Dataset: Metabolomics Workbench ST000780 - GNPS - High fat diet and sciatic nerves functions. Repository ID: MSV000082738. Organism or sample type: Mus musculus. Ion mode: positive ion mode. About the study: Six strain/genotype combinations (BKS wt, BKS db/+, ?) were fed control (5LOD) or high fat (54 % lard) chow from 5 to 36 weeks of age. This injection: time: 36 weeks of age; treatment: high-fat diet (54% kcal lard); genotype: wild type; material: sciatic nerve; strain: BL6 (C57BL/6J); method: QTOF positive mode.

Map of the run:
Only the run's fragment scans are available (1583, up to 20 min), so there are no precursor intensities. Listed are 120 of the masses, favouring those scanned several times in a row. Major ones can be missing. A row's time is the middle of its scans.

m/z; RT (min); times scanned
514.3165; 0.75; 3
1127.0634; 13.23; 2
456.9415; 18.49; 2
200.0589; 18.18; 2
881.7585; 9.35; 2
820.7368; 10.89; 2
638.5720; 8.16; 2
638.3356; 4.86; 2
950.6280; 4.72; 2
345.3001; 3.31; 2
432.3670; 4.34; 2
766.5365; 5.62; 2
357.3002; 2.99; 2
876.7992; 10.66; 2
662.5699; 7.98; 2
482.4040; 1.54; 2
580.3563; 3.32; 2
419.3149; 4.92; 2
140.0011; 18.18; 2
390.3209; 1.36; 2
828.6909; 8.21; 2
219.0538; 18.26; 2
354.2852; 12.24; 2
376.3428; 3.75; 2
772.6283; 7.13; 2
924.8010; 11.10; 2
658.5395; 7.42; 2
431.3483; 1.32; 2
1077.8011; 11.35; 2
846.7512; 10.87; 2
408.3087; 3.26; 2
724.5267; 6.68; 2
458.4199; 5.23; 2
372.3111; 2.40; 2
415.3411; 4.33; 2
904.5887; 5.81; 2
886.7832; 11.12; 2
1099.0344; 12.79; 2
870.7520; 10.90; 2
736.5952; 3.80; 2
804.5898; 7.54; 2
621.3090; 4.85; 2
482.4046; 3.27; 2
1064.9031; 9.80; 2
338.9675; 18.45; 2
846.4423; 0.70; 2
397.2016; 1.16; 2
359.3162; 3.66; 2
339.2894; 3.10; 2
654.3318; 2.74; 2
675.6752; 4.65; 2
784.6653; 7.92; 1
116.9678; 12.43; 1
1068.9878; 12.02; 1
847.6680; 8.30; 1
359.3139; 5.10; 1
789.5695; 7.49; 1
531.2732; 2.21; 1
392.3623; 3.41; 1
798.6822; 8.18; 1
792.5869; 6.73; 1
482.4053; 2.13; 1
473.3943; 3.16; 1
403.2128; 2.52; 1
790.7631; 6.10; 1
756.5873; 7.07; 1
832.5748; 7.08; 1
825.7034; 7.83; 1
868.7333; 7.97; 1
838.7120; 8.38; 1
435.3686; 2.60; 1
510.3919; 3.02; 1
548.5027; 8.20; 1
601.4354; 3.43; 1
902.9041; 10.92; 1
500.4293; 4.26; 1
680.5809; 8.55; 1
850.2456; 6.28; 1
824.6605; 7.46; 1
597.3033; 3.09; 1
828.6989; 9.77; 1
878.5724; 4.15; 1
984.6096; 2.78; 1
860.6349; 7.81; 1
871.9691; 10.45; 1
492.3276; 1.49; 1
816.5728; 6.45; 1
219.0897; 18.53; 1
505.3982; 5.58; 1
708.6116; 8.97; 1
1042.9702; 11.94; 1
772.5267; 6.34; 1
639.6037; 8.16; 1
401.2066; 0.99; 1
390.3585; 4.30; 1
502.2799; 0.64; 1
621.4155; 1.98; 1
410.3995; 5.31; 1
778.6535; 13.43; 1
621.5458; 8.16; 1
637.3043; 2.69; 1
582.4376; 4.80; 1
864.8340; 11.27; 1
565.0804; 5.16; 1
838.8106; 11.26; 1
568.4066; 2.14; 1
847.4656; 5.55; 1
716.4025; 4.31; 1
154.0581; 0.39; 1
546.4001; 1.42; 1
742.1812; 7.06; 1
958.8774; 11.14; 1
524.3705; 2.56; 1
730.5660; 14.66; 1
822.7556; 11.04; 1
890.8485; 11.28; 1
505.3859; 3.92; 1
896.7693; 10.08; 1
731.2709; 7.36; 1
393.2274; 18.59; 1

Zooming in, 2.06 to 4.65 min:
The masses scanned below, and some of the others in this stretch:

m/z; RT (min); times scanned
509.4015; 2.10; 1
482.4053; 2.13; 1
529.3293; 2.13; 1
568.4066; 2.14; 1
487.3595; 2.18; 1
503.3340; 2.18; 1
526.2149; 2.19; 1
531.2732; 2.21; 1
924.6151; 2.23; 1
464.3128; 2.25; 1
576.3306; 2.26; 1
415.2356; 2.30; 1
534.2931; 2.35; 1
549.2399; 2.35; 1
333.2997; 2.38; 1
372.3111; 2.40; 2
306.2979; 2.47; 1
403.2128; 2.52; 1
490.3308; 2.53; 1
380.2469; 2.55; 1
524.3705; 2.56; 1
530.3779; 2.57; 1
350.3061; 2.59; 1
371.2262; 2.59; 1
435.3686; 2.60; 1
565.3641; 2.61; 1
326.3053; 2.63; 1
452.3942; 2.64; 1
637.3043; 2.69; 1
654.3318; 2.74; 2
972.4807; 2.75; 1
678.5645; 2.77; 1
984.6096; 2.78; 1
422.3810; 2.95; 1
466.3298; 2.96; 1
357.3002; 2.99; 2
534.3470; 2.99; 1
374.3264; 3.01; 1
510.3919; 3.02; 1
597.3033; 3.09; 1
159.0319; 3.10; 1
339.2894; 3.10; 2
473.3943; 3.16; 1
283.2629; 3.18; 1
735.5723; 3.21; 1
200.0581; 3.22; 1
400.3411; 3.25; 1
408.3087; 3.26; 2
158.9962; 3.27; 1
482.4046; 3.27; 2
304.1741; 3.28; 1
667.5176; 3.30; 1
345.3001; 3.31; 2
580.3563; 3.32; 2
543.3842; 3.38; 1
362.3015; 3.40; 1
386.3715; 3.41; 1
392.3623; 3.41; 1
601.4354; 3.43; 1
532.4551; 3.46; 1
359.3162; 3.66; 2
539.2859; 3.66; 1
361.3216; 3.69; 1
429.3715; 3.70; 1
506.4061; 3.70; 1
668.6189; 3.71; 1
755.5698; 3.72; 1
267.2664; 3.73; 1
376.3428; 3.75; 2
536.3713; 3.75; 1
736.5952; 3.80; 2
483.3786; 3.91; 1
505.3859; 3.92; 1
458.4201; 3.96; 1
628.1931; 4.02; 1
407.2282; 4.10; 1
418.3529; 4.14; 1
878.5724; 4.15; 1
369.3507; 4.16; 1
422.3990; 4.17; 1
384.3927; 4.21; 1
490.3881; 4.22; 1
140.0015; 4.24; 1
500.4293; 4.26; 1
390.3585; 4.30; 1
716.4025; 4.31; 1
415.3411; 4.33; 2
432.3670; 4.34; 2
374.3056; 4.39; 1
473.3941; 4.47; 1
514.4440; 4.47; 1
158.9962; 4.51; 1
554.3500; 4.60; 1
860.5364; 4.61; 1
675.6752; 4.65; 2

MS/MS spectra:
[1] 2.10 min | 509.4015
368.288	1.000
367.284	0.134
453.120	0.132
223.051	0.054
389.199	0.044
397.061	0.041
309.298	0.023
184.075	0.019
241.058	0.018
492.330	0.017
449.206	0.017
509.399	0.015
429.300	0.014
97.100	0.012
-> Tentative composition C27H57O8+. Another ion of the same compound would help confirm this. Much of the strong signal is not assigned to this ion.

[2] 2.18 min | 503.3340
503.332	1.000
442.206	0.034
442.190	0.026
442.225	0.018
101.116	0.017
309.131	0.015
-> Ion formula C25H52KO7+; adduct and structure open. Another ion of the same compound would help confirm this.

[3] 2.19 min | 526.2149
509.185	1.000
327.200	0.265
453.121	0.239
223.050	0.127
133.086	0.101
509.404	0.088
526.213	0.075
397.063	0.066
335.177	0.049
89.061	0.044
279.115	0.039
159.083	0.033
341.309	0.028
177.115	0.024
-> Formula: undetermined. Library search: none.

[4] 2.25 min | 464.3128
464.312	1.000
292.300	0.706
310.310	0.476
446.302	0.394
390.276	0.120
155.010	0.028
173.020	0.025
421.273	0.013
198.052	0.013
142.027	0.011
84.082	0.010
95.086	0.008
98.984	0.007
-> Ion formula C23H47NO6P+; adduct and structure open. (p = 1.00). Likely class: Glycerophospholipids.
Annotated peaks: 292.300 = C20H38N+ loss of C3H9O6P; 310.310 = C20H40NO+ loss of C3H7O5P; 390.276 = C20H41NO4P+ loss of C3H6O2; 446.302 = C23H45NO5P+ loss of H2O; 464.312 = C23H47NO6P+ precursor

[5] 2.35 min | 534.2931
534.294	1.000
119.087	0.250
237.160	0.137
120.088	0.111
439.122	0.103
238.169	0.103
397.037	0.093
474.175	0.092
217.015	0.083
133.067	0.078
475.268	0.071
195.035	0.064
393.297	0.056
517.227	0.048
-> By mass alone: 119.087 C9H11+. Formula: undetermined. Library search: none.

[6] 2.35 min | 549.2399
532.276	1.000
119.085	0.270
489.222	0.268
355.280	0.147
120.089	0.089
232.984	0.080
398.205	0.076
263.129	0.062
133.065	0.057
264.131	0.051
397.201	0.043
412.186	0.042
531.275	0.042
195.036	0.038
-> Losses from the precursor: C2H4O2 to 489.222. By mass alone: 119.085 C9H11+. Formula: undetermined. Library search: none.

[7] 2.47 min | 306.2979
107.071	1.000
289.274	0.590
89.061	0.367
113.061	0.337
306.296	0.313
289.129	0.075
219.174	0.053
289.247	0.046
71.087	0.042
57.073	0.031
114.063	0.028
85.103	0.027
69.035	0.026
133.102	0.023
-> Losses from the precursor: NH3 to 289.274. By mass alone: 89.061 C4H9O2+. Commonly read as 89.061 (polyethylene glycol unit), though other structures fit. Formula: undetermined. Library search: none.

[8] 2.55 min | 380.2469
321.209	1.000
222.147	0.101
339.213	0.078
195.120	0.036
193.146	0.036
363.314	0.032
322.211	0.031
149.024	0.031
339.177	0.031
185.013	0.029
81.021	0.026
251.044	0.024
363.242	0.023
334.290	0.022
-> Tentative formulas, best first: C18H38NO5S+, score 0.09. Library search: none.

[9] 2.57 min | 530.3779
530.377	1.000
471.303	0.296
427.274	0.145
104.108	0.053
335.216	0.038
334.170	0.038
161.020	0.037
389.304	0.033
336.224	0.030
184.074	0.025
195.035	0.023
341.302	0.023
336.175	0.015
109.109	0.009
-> Losses from the precursor: C3H9N to 471.303. By mass alone: 104.108 C5H14NO+. Commonly read as 104.108 (choline), though other structures fit. Formula: undetermined. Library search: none.

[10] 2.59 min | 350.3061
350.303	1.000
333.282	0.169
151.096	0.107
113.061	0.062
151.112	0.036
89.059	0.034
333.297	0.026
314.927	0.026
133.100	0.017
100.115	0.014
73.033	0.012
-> Tentative composition C22H40NO2+. A better scan would help confirm this.

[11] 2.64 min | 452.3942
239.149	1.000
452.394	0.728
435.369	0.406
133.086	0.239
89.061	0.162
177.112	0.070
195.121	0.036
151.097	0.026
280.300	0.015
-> Likely formula C24H50O6 ([M+NH4]+, ion C24H54NO6+). (p = 0.98). Likely class: Organooxygen compounds.
Annotated peaks: 239.149 = C10H23O6+; 435.369 = C24H51O6+ loss of NH3; 452.394 = C24H54NO6+ precursor
Possible structures for C24H50O6 [M+NH4]+ (probability): CCCCCCCCCCCCCCOCCOCCOCCOCCOCCO 43%; CCCCCCCCCCCCC(C)OCCOCCOCCOCCOCCO (in silico) 5%; something else 52%

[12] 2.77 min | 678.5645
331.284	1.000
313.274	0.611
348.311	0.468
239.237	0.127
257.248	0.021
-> Tentative composition C41H76NO6+. (p = 0.83).
Annotated peaks: 239.237 = C16H31O+; 313.274 = C19H37O3+; 331.284 = C19H39O4+; 348.311 = C19H42NO4+

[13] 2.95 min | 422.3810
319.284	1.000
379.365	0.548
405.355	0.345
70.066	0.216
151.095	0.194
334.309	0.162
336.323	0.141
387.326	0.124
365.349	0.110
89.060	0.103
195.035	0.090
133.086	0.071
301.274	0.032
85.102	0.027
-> Losses from the precursor: NH3 to 405.355. By mass alone: 89.060 C4H9O2+, 70.066 C4H8N+. Commonly read as 70.066 (proline immonium), though other structures fit. Formula: undetermined. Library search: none.

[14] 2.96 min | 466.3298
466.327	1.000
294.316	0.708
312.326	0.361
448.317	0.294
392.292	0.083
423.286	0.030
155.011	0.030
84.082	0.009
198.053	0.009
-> Likely formula C23H48NO6P ([M+H]+, ion C23H49NO6P+). (p = 0.98). Likely class: Glycerophospholipids.
Annotated peaks: 155.011 = C3H8O5P+; 294.316 = C20H40N+ loss of C3H9O6P; 312.326 = C20H42NO+ loss of C3H7O5P; 392.292 = C20H43NO4P+ loss of C3H6O2; 423.286 = C21H44O6P+ loss of C2H5N; 448.317 = C23H47NO5P+ loss of H2O; 466.327 = C23H49NO6P+ precursor

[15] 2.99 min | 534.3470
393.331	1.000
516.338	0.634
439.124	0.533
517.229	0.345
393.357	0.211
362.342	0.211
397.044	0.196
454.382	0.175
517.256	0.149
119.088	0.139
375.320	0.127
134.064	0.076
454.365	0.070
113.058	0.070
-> Losses from the precursor: H2O to 516.338, HPO3 to 454.382, C2H8NO4P to 393.331. Formula: undetermined. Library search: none.

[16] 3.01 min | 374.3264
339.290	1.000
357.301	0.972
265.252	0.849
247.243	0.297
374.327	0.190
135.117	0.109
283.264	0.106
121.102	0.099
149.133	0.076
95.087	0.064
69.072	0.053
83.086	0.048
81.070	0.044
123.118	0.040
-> [M+NH4]+ of MG 18:1, C21H40O4. (p = 0.91).
Annotated peaks: 81.070 = C6H9+; 83.086 = C6H11+; 121.102 = C9H13+; 123.118 = C9H15+; 135.117 = C10H15+; 149.133 = C11H17+; 247.243 = C18H31+; 265.252 = C18H33O+; 283.264 = C18H35O2+ loss of C3H9NO2; 339.290 = C21H39O3+ loss of H2O + NH3; 357.301 = C21H41O4+ loss of NH3; 374.327 = C21H44NO4+ precursor

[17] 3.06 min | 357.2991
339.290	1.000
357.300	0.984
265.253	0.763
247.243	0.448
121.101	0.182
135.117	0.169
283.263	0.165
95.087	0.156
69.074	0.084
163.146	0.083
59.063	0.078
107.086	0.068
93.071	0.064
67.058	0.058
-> Appears at about the same time as scan 16, and together they fit one molecule, C21H40O4, as [M+NH4]+ there and [M+H]+ here. MG 18:1, C21H40O4, [M+H]+ (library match). The chain is known only by its carbons and double bonds. (monoacylglycerol).
Annotated peaks: 93.071 = C7H9+; 107.086 = C8H11+; 121.101 = C9H13+; 135.117 = C10H15+; 247.243 = C18H31+; 265.253 = C18H33O+ loss of C3H8O3; 283.263 = C18H35O2+ loss of C3H6O2; 339.290 = C21H39O3+ loss of H2O; 357.300 = C21H41O4+ precursor

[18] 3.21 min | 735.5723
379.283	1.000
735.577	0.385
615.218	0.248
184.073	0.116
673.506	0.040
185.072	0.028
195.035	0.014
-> Ion formula C42H80NaO8+; adduct and structure open. (p = 0.96)

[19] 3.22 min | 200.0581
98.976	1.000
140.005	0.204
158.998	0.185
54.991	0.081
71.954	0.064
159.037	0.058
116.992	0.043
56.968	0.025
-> Reads as calcium adduct ion (CaC7H14NO3+). (p = 0.58)

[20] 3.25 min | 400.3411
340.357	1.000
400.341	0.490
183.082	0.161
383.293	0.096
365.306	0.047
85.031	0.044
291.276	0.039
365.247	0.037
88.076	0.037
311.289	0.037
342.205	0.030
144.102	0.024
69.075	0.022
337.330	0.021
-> Tentative composition C23H46NO4+. (p = 0.89).
Annotated peaks: 365.306 = C23H41O3+ loss of H2O + NH3; 400.341 = C23H46NO4+ precursor

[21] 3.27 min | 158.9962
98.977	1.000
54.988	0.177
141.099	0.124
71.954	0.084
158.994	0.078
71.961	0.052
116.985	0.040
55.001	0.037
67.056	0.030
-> Likely inorganic or metal-containing ion. (p = 0.80)

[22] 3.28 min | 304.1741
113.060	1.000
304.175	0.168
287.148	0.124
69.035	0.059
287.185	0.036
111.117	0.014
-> Ion formula C14H26NO6+; adduct and structure open. (p = 1.00). Likely class: Carboxylic acids and derivatives.
Annotated peaks: 113.060 = C6H9O2+ loss of C8H17NO4; 287.148 = C14H23O6+ loss of NH3; 304.175 = C14H26NO6+ precursor

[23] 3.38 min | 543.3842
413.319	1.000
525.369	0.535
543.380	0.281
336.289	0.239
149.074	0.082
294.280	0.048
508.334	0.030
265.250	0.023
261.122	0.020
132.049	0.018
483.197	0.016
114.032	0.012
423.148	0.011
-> Likely formula C29H54N2O5S ([M+H]+, ion C29H55N2O5S+). (p = 0.95). Likely class: Fatty Acyls.
Annotated peaks: 149.074 = C5H13N2OS+; 294.280 = C19H36NO+; 336.289 = C21H38NO2+; 525.369 = C29H53N2O4S+ loss of H2O; 543.380 = C29H55N2O5S+ precursor
Possible structures for C29H54N2O5S [M+H]+ (probability): CCCCCCCCC=CCCCCCCCC(=O)SCCNC(=O)CCNC(=O)C(O)C(C)(C)CO (in silico) 17%; something else 83%

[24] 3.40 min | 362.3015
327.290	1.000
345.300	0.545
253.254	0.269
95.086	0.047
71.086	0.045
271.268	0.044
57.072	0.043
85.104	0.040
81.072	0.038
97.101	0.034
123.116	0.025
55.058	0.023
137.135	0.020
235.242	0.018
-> Tentative formulas, best first: C18H40N3O4+, score 0.09. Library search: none.

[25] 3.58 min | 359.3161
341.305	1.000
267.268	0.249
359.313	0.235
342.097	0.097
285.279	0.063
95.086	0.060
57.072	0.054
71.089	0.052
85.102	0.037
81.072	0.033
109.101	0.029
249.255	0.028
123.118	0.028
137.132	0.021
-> [M+H]+ of C21H42O4. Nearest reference: MG 18:0; the fit is partial. Class: monoacylglycerol.
Annotated peaks: 85.102 = C6H13+; 95.086 = C7H11+; 109.101 = C8H13+; 123.118 = C9H15+; 137.132 = C10H17+; 267.268 = C18H35O+ loss of C3H8O3; 285.279 = C18H37O2+ loss of C3H6O2; 341.305 = C21H41O3+ loss of H2O; 359.313 = C21H43O4+ precursor

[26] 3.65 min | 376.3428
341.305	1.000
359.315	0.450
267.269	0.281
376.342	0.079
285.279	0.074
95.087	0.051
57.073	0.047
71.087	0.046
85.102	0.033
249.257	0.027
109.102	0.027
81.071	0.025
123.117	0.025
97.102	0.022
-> Ion formula C21H46NO4+; adduct and structure open. (p = 1.00). Likely class: Glycerolipids.
Annotated peaks: 95.087 = C7H11+; 267.269 = C18H35O+; 285.279 = C18H37O2+ loss of C3H9NO2; 341.305 = C21H41O3+ loss of H2O + NH3; 359.315 = C21H43O4+ loss of NH3; 376.342 = C21H46NO4+ precursor

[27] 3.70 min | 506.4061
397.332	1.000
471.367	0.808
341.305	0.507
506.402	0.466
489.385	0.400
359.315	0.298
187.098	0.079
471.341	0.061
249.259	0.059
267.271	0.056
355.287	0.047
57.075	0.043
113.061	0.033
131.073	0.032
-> Likely formula C27H52O7 ([M+NH4]+, ion C27H56NO7+). (p = 0.97). Likely class: Glycerolipids.
Annotated peaks: 187.098 = C9H15O4+; 249.259 = C18H33+; 341.305 = C21H41O3+ loss of C6H15NO4; 359.315 = C21H43O4+ loss of C6H13NO3; 397.332 = C24H45O4+; 471.367 = C27H51O6+ loss of H2O + NH3; 506.402 = C27H56NO7+ precursor

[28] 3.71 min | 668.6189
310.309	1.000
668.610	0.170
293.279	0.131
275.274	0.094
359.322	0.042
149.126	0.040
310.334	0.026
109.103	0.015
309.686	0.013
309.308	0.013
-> Ion formula C41H82NO5+; adduct and structure open. (p = 0.98).
Annotated peaks: 275.274 = C20H35+; 310.309 = C20H40NO+

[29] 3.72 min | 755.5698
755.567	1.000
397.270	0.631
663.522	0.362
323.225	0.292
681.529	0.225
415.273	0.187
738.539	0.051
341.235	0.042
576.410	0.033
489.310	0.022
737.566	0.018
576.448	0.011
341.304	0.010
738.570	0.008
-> Tentative formulas, best first: C42H80N2O7P+, score 0.09. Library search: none.

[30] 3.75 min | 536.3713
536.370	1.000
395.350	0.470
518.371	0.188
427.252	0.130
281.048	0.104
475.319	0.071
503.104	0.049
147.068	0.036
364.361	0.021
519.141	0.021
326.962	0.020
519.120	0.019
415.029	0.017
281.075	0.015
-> Fragments are those of a lysophosphatidylethanolamine. Mass fits LPE 22:1, C27H54NO7P, as [M+H]+. The chain is known only by its carbons and double bonds.
Annotated peaks: 395.350 = C25H47O3+ loss of C2H8NO4P; 475.319 = C25H48O6P+ loss of C2H7NO; 536.370 = C27H55NO7P+ precursor

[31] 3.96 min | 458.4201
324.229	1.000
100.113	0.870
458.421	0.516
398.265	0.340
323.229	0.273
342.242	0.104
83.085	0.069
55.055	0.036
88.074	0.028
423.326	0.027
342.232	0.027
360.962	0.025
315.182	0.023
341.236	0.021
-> By mass alone: 100.113 C6H14N+, 83.085 C6H11+. Formula: undetermined. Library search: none.

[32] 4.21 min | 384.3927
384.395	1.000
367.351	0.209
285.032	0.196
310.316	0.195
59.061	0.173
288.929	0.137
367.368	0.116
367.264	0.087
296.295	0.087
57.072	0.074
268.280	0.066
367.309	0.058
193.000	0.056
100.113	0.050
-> Losses from the precursor: NH3 to 367.368. By mass alone: 59.061 C2H7N2+. Formula: undetermined. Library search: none.

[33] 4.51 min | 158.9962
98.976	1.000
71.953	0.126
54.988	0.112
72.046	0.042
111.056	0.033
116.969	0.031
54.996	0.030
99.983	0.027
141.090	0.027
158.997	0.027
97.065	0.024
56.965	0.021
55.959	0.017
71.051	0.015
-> Likely inorganic or metal-containing ion. (p = 0.80)

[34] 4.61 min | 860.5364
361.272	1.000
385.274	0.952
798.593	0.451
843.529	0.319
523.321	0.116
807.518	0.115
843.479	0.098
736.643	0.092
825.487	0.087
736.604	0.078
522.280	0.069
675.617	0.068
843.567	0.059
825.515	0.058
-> Tentative composition C48H79NO10P+.
Annotated peaks: 361.272 = C23H37O3+; 522.280 = C24H45NO9P+; 807.518 = C45H76O10P+ loss of C3H3N

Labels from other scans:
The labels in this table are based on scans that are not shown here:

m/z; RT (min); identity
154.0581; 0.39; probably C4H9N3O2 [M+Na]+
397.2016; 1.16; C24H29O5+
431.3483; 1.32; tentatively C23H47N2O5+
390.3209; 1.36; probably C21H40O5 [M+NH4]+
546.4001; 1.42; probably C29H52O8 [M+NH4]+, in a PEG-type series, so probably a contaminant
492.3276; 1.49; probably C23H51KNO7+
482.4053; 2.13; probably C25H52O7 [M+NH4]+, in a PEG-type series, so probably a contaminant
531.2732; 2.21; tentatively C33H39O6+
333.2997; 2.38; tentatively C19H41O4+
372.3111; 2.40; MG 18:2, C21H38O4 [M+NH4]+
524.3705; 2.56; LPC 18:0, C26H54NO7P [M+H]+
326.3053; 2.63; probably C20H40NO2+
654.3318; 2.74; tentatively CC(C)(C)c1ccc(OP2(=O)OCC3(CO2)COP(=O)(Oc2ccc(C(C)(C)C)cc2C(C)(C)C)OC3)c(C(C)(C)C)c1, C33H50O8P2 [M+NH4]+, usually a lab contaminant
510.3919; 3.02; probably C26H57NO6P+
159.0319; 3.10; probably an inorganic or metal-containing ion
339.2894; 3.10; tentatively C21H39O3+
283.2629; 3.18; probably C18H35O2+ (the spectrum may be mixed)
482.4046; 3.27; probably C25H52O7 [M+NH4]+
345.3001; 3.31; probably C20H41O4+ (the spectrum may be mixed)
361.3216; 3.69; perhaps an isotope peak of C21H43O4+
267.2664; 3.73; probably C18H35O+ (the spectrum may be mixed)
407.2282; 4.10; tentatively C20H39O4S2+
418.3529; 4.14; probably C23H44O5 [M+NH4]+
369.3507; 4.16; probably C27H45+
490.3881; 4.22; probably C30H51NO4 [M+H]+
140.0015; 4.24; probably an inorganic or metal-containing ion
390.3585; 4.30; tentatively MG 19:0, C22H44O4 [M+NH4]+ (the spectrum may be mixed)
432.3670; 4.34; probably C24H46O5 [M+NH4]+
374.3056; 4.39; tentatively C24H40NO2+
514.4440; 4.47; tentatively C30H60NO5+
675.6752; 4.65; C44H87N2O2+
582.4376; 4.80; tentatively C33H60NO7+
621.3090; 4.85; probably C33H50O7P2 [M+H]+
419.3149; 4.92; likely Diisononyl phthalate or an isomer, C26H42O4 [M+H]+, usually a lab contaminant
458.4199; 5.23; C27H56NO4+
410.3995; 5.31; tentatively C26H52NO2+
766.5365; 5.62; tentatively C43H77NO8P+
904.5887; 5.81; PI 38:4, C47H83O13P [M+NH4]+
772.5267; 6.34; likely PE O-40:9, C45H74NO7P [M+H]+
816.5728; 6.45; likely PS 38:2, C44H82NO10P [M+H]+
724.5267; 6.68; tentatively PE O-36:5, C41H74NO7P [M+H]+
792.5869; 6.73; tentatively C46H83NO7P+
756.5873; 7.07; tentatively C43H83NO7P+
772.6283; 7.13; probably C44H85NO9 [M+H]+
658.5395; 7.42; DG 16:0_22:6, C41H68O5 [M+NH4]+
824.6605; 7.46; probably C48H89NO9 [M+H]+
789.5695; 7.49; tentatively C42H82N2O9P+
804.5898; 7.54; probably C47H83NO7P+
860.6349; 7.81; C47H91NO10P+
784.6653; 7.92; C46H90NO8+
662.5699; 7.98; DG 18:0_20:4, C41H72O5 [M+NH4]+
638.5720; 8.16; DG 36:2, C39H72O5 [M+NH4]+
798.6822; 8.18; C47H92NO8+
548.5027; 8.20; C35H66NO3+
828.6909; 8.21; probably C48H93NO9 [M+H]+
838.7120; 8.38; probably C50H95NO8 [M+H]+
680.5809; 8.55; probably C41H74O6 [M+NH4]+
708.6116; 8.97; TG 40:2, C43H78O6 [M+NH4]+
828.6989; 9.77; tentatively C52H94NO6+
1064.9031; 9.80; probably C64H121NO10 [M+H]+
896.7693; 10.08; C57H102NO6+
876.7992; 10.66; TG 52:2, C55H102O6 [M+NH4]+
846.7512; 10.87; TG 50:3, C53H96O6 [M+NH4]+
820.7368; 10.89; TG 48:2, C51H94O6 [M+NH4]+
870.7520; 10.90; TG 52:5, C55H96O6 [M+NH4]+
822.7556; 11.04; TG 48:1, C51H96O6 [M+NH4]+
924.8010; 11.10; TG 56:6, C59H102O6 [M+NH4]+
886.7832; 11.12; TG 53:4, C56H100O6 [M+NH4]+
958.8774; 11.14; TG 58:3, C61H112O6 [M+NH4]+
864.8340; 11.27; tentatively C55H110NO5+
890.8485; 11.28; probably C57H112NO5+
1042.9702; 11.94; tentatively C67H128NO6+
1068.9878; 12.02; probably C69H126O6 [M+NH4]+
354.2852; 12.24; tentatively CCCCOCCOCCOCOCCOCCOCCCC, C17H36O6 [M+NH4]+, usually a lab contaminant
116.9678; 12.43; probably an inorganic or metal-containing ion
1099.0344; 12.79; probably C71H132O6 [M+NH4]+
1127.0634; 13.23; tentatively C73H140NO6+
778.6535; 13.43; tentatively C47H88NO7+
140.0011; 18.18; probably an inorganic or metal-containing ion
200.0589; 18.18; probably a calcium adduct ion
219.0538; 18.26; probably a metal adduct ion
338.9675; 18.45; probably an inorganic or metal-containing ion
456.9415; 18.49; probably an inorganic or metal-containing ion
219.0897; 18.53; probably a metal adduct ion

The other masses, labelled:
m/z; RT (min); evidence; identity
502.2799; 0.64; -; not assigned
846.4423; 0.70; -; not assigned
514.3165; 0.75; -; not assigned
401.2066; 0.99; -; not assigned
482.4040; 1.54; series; probably an ethoxylated polymer, in a series 44.026 Da apart in neutral mass
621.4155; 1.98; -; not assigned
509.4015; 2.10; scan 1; tentatively C27H57O8+ (the spectrum may be mixed)
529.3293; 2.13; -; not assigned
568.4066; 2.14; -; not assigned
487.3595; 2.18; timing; probably [M+Na]+ of the molecule that gives 482.4053 (C25H52O7), in a PEG-type series, so probably a contaminant
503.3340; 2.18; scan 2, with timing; probably [M+K]+ of the molecule that gives 482.4053 (C25H52O7), in a PEG-type series, so probably a contaminant
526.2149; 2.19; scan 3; not assigned
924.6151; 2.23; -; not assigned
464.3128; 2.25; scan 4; C23H47NO6P+
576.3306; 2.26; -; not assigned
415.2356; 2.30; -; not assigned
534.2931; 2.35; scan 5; not assigned
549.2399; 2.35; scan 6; not assigned
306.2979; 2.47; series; probably an ethoxylated polymer, in a series 44.026 Da apart in neutral mass
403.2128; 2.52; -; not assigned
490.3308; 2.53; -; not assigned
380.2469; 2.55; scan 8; not assigned
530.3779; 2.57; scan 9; not assigned
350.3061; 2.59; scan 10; tentatively C22H40NO2+
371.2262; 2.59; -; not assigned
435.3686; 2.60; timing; probably [M+H]+ of the molecule that gives 452.3942 (C24H50O6), in a PEG-type series, so probably a contaminant
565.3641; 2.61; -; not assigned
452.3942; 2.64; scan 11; probably C24H50O6 [M+NH4]+, in a PEG-type series, so probably a contaminant
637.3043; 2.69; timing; probably [M+H]+ of the molecule that gives 654.3318 (C33H50O8P2), usually a lab contaminant
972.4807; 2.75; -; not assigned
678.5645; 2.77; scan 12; tentatively C41H76NO6+
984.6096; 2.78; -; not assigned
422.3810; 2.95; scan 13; not assigned
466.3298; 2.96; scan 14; probably C23H48NO6P [M+H]+
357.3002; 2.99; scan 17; putatively MG 18:1, C21H40O4 [M+H]+
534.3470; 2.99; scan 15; not assigned
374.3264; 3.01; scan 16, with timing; probably [M+NH4]+ of the molecule that gives 357.3002 (putatively MG 18:1)
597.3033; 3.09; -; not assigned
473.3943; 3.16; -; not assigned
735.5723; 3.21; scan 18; C42H80NaO8+
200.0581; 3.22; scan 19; probably a calcium adduct ion
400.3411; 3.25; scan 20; tentatively C23H46NO4+
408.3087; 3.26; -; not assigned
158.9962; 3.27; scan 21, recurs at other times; probably an inorganic or metal-containing ion (perhaps background, or a peak's tail)
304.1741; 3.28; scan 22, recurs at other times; C14H26NO6+ (perhaps background, or a peak's tail)
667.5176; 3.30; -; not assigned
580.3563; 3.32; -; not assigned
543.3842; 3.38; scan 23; probably C29H54N2O5S [M+H]+
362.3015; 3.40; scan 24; not assigned
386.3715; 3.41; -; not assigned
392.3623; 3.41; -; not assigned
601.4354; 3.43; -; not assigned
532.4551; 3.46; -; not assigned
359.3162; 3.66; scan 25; tentatively MG 18:0 or an isomer, C21H42O4 [M+H]+
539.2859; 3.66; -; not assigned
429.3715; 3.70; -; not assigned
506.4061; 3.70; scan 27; probably C27H52O7 [M+NH4]+
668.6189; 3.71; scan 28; C41H82NO5+
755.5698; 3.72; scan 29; not assigned
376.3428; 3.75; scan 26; C21H46NO4+
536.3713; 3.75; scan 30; LPE 22:1, C27H54NO7P [M+H]+
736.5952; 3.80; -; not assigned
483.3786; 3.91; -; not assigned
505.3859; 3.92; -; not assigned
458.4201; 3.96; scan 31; not assigned
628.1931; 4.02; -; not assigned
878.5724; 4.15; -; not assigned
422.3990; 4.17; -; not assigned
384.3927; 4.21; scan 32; not assigned
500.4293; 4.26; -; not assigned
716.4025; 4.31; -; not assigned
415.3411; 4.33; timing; probably [M+H]+ of the molecule that gives 432.3670 (C24H46O5)
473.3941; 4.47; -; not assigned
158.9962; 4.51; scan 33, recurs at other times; probably an inorganic or metal-containing ion (perhaps background, or a peak's tail)
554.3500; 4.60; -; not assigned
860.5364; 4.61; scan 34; tentatively C48H79NO10P+
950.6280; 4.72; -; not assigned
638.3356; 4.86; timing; probably [M+NH4]+ of the molecule that gives 621.3090 (C33H50O7P2)
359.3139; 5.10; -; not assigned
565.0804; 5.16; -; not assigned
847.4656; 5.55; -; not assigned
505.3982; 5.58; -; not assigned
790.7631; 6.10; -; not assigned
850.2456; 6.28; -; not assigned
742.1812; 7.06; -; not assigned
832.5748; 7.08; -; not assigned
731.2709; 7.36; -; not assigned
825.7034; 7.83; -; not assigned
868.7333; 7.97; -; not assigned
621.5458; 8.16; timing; probably [M+H]+ of the molecule that gives 638.5720 (DG 36:2)
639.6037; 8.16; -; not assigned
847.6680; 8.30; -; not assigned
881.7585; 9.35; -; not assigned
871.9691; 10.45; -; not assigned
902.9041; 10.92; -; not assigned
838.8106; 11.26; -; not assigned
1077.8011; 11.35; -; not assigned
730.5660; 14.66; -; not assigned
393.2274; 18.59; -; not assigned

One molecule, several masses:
- At 2.13 min, 3 masses probably come from one molecule, C25H52O7, in a PEG-type series, so probably a contaminant: 482.4053 [M+NH4]+, 487.3595 [M+Na]+ and 503.3340 [M+K]+.
- At 2.64 min, 2 masses probably come from one molecule, C24H50O6, in a PEG-type series, so probably a contaminant: 452.3942 [M+NH4]+ and 435.3686 [M+H]+.
- At 2.74 min, 2 masses probably come from one molecule, tentatively CC(C)(C)c1ccc(OP2(=O)OCC3(CO2)COP(=O)(Oc2ccc(C(C)(C)C)cc2C(C)(C)C)OC3)c(C(C)(C)C)c1 (C33H50O8P2), usually a lab contaminant: 654.3318 [M+NH4]+ and 637.3043 [M+H]+.
- At 2.99 min, 2 masses probably come from one molecule, putatively MG 18:1 (C21H40O4): 357.3002 [M+H]+ and 374.3264 [M+NH4]+.
- At 4.34 min, 2 masses probably come from one molecule, C24H46O5: 432.3670 [M+NH4]+ and 415.3411 [M+H]+.
- At 4.85 min, 2 masses probably come from one molecule, C33H50O7P2: 621.3090 [M+H]+ and 638.3356 [M+NH4]+.
- At 8.16 min, 2 masses probably come from one molecule, DG 36:2 (C39H72O5): 638.5720 [M+NH4]+ and 621.5458 [M+H]+.